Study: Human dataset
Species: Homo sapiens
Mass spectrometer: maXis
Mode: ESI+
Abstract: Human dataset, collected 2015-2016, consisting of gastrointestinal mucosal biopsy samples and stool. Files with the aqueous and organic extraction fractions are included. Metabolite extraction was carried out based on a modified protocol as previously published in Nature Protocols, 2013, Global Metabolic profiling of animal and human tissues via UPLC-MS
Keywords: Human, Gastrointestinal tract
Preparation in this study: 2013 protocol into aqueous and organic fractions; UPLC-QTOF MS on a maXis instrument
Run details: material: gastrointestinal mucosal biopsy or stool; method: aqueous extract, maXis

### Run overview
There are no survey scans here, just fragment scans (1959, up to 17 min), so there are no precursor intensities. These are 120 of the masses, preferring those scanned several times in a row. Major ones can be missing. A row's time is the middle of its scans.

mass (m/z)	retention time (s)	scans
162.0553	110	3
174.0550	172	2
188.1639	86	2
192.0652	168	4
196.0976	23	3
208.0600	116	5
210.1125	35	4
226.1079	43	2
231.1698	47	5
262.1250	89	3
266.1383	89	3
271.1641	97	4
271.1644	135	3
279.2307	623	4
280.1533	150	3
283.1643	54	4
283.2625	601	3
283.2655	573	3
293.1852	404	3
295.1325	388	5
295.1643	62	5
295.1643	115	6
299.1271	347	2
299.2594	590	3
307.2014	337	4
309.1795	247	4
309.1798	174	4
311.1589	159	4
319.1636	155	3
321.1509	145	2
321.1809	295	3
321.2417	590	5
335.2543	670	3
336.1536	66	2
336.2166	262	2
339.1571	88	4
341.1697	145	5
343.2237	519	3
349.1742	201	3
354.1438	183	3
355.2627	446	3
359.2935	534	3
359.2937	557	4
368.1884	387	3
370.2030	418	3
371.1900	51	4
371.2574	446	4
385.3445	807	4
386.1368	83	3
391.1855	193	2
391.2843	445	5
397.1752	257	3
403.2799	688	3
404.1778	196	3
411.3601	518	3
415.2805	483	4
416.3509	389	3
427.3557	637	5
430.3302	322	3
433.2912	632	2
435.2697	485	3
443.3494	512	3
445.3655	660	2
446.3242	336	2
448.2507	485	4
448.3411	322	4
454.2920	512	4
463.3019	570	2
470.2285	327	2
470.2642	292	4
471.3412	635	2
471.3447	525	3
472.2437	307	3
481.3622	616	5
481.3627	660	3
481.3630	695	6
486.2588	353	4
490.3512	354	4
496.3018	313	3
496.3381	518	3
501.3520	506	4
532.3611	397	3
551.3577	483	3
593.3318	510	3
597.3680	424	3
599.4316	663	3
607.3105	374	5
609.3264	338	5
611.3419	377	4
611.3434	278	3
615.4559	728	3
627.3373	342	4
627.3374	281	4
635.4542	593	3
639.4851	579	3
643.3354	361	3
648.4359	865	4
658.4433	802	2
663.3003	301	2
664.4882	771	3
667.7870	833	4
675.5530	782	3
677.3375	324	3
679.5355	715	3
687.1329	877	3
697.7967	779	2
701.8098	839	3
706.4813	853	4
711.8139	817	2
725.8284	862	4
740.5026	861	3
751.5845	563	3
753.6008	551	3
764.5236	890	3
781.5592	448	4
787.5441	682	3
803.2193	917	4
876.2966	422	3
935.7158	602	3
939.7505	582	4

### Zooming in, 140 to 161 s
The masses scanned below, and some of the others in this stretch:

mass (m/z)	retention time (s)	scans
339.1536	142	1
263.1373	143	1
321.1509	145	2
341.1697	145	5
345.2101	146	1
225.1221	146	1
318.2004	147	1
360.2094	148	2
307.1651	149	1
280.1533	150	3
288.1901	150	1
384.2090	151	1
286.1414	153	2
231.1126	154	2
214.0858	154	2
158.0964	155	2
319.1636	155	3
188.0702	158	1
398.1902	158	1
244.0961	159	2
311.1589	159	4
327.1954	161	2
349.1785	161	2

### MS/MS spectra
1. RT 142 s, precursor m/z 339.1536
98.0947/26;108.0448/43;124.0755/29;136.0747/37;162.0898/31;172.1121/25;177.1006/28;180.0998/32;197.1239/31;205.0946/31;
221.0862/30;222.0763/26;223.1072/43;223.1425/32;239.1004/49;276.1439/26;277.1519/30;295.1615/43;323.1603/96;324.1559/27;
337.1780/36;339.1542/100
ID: Mass differences fit C6H10O5 to 177.1006, C8H13NO5 to 136.0747. By mass alone: 172.1121 C12H14N+, 108.0448 C6H6NO+.

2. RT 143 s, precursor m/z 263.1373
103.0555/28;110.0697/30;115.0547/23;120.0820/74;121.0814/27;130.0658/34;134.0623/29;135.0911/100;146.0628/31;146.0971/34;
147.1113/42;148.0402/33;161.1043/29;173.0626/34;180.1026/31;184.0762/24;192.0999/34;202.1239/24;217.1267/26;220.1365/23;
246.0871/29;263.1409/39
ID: By mass alone: 135.0911 C8H11N2+.

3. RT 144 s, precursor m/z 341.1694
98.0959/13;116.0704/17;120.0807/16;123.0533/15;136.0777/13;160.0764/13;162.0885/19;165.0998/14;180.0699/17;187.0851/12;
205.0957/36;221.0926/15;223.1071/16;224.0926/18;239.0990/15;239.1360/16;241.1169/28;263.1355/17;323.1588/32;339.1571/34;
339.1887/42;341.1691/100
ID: C16H25N2O6+; most likely C16H24N2O6 as [M+H]+. No structure assigned. A better scan would help confirm this.
Assigned peaks:
98.0959 C6H12N+
116.0704 C5H10NO2+
120.0807 C8H10N+
160.0764 C10H10NO+
221.0926 C11H13N2O3+
223.1071 C11H15N2O3+
224.0926 C11H14NO4+
241.1169 C11H17N2O4+
323.1588 C16H23N2O5+ (H2O lost)
341.1691 C16H25N2O6+ (precursor)

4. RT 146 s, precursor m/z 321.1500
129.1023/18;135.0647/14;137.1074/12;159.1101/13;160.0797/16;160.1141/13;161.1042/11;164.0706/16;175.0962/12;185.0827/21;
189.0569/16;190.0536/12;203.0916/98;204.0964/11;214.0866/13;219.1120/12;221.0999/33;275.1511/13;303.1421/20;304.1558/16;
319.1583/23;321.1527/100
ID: By mass alone: 137.1074 C8H13N2+.

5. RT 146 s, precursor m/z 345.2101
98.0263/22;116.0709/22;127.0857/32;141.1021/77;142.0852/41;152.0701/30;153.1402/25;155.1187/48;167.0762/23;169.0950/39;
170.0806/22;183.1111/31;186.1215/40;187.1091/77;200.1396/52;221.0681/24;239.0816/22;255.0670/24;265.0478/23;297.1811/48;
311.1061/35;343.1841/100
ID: By mass alone: 116.0709 C5H10NO2+.

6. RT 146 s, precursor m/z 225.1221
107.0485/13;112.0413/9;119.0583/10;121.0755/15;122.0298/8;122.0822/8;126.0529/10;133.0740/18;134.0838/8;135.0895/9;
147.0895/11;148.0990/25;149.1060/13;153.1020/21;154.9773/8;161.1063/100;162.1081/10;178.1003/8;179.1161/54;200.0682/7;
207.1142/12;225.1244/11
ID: C11H17N2O3+; most likely C11H16N2O3 as [M+H]+. No structure assigned.
Assigned peaks:
107.0485 C7H7O+
121.0755 C7H9N2+
148.0990 C9H12N2+•
153.1020 C8H13N2O+ (C3H4O2 lost)
161.1063 C10H13N2+ (CH2O2 + H2O lost)
225.1244 C11H17N2O3+ (precursor)

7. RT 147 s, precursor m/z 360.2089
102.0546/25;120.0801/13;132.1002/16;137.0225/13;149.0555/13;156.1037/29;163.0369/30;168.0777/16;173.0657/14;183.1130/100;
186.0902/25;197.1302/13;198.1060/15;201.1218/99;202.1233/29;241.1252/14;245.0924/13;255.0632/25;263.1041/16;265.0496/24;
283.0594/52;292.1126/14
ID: By mass alone: 120.0801 C8H10N+, 102.0546 C4H8NO2+.

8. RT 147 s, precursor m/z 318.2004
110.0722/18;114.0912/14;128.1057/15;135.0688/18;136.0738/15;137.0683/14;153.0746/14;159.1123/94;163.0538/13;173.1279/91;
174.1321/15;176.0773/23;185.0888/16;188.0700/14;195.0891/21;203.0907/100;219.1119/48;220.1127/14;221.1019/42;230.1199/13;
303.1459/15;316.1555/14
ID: C14H28N3O5+; most likely C14H27N3O5 as [M+H]+. No structure assigned. A better scan would help confirm this.
Assigned peaks:
114.0912 C6H12NO+
159.1123 C7H15N2O2+
163.0538 C13H7+
173.1279 C8H17N2O2+
203.0907 C9H15O5+
219.1119 C12H15N2O2+
Ranked candidates for C14H27N3O5 [M+H]+:
Ser-Val-Leu, CC(C)CC(NC(=O)C(NC(=O)C(N)CO)C(C)C)C(=O)O, p=0.06
Ser-Val-Ile, CCC(C)C(NC(=O)C(NC(=O)C(N)CO)C(C)C)C(=O)O, p=0.04
Val-Ser-Ile, CCC(C)C(NC(=O)C(CO)NC(=O)C(N)C(C)C)C(=O)O, p=0.03
other, p=0.87

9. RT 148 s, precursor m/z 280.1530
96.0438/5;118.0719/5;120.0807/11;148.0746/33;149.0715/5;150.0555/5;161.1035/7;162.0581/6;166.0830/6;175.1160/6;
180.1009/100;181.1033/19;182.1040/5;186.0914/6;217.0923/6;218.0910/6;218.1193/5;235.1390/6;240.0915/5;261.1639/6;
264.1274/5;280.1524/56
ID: The ion is C15H22NO4+.
Assigned peaks:
96.0438 C5H6NO+
120.0807 C8H10N+
148.0746 C9H10NO+
150.0555 C8H8NO2+
180.1009 C10H14NO2+
186.0914 C12H12NO+
280.1524 C15H22NO4+ (precursor)

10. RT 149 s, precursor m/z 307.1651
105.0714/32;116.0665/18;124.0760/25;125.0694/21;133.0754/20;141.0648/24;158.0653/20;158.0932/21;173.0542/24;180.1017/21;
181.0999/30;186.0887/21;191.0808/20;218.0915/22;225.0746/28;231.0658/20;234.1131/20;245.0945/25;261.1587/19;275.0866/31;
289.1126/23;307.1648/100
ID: Best ion formula, uncertain: C16H23N2O4+. Another ion of the same compound would help confirm this.

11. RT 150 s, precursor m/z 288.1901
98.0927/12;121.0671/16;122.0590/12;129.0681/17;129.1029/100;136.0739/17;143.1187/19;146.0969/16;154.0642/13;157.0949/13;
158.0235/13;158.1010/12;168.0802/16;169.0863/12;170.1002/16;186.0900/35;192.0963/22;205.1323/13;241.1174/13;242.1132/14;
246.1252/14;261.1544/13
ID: Best ion formula, uncertain: C13H26N3O4+. A better scan would help confirm this.

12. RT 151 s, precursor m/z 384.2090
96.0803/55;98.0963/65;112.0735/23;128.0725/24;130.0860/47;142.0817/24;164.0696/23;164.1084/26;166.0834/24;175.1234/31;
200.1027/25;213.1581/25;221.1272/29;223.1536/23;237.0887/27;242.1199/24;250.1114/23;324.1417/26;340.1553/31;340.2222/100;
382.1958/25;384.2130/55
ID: By mass alone: 98.0963 C6H12N+, 96.0803 C6H10N+.

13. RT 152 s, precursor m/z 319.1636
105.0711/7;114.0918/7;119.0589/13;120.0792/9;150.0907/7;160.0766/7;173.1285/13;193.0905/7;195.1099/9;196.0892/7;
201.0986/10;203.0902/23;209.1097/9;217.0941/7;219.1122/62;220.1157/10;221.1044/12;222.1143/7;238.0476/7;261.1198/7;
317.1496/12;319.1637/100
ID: Best ion formula, uncertain: C17H23N2O4+. A better scan would help confirm this.

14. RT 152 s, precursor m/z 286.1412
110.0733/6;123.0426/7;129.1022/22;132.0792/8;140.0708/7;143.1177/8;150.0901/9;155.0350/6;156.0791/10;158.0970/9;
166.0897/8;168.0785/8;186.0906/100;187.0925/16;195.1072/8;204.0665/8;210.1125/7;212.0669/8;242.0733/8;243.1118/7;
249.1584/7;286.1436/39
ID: C17H20NO3+; most likely C17H19NO3 as [M+H]+. No structure assigned. A better scan would help confirm this.
Assigned peaks:
140.0708 C7H10NO2+
158.0970 C11H12N+
186.0906 C12H12NO+
210.1125 C11H16NO3+ (C6H4 lost)
286.1436 C17H20NO3+ (precursor)

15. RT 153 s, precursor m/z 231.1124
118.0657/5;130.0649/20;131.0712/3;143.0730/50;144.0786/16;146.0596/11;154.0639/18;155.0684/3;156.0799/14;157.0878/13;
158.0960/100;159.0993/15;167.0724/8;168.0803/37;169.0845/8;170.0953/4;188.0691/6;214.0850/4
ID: Tetrahydroharman-3-carboxylic acid, C13H14N2O2, [M+H]+, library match (level 2). SMILES CC1NC(C(=O)O)Cc2c1[nH]c1ccccc21.
Assigned peaks:
118.0657 C8H8N+
130.0649 C9H8N+ indolylmethyl (quinolinium)
143.0730 C10H9N+•
146.0596 C9H8NO+ (C4H7NO lost)
156.0799 C11H10N+ (C2H5NO2 lost)
157.0878 C11H11N+•
158.0960 C11H12N+ (C2H3NO2 lost)
168.0803 C12H10N+ (CH5NO2 lost)
170.0953 C12H12N+ (CH3NO2 lost)
214.0850 C13H12NO2+ (NH3 lost)

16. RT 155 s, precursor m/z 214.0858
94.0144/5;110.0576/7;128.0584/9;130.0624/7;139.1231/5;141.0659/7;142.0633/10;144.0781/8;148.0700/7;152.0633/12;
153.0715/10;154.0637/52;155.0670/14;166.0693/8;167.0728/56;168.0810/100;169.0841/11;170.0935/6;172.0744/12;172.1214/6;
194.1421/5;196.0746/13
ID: Comes out with scan 15, and the two masses fit one molecule, C13H14N2O2, as [M+H]+ there and [M+H-NH3]+ here. So this ion is probably C13H12NO2+.
Assigned peaks:
167.0728 C12H9N+•
168.0810 C12H10N+ (CH2O2 lost)
196.0746 C13H10NO+ (H2O lost)
Ranked candidates for C13H11NO2 [M+H]+:
2,3-dihydro-1H-cyclopenta[b]quinoline-9-carboxylic acid, O=C(O)c1c2c(nc3ccccc13)CCC2, p=0.15
2-cyclopropylquinoline-4-carboxylic acid, O=C(O)c1cc(C2CC2)nc2ccccc12, p=0.05
other, p=0.80

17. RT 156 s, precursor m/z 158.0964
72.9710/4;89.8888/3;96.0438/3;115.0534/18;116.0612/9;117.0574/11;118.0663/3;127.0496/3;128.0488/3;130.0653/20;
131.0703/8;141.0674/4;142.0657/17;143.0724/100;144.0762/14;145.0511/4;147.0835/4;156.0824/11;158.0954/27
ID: The ion is C11H12N+. Possibly formed in the source.
Assigned peaks:
115.0534 C9H7+ (C2H5N lost)
117.0574 C8H7N+•
130.0653 C9H8N+ (C2H4 lost)
142.0657 C10H8N+ (CH4 lost)
143.0724 C10H9N+•
158.0954 C11H12N+ (precursor)

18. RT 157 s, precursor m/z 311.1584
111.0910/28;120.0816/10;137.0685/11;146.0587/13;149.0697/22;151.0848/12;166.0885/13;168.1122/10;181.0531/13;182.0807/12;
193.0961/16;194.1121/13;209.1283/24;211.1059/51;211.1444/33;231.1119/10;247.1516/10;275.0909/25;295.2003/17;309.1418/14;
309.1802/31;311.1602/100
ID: Best ion formula, uncertain: C15H23N2O5+. A better scan would help confirm this.

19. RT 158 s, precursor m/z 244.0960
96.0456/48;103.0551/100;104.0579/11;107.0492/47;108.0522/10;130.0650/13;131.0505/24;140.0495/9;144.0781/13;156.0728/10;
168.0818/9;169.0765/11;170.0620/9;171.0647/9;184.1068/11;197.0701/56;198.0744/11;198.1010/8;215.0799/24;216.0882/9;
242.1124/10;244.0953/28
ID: Best ion formula, uncertain: C14H14NO3+.

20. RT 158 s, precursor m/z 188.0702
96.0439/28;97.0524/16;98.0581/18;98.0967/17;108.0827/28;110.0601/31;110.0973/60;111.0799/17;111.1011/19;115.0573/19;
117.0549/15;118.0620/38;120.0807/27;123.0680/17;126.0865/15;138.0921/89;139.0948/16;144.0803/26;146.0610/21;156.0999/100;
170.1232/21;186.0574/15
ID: Best ion formula, uncertain: C11H10NO2+. Much of the strong signal is not assigned to this ion.

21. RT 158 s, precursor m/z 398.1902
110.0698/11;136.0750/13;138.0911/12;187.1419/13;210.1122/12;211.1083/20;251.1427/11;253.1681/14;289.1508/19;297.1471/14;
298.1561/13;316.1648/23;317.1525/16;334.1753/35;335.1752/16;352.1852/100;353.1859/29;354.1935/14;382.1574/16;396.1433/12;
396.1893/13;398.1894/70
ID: Mass differences fit CH2O2 to 352.1852, CH2O2 + H2O to 334.1753.

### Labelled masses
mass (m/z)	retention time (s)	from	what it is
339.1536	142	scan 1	unknown
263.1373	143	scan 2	unknown
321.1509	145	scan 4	unknown
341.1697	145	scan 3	probably C16H24N2O6 [M+H]+
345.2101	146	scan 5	unknown
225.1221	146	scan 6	probably C11H16N2O3 [M+H]+
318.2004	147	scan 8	probably C14H27N3O5 [M+H]+
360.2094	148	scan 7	unknown
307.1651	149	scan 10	tentatively C16H23N2O4+
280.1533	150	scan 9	C15H22NO4+
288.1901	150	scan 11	tentatively C13H26N3O4+
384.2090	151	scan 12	unknown
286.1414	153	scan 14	probably C17H19NO3 [M+H]+
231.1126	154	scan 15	putatively Tetrahydroharman-3-carboxylic acid, C13H14N2O2 [M+H]+
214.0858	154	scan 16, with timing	probably [M+H-NH3]+ of the molecule that gives 231.1126 (putatively Tetrahydroharman-3-carboxylic acid)
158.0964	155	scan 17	C11H12N+
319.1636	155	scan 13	tentatively C17H23N2O4+
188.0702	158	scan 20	tentatively C11H10NO2+ (the spectrum may be mixed)
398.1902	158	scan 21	unknown
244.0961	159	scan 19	tentatively C14H14NO3+
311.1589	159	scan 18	tentatively C15H23N2O5+
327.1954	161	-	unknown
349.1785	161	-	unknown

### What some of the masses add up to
- At 154 s, 2 masses probably come from one molecule, putatively Tetrahydroharman-3-carboxylic acid (C13H14N2O2): 231.1126 [M+H]+ and 214.0858 [M+H-NH3]+.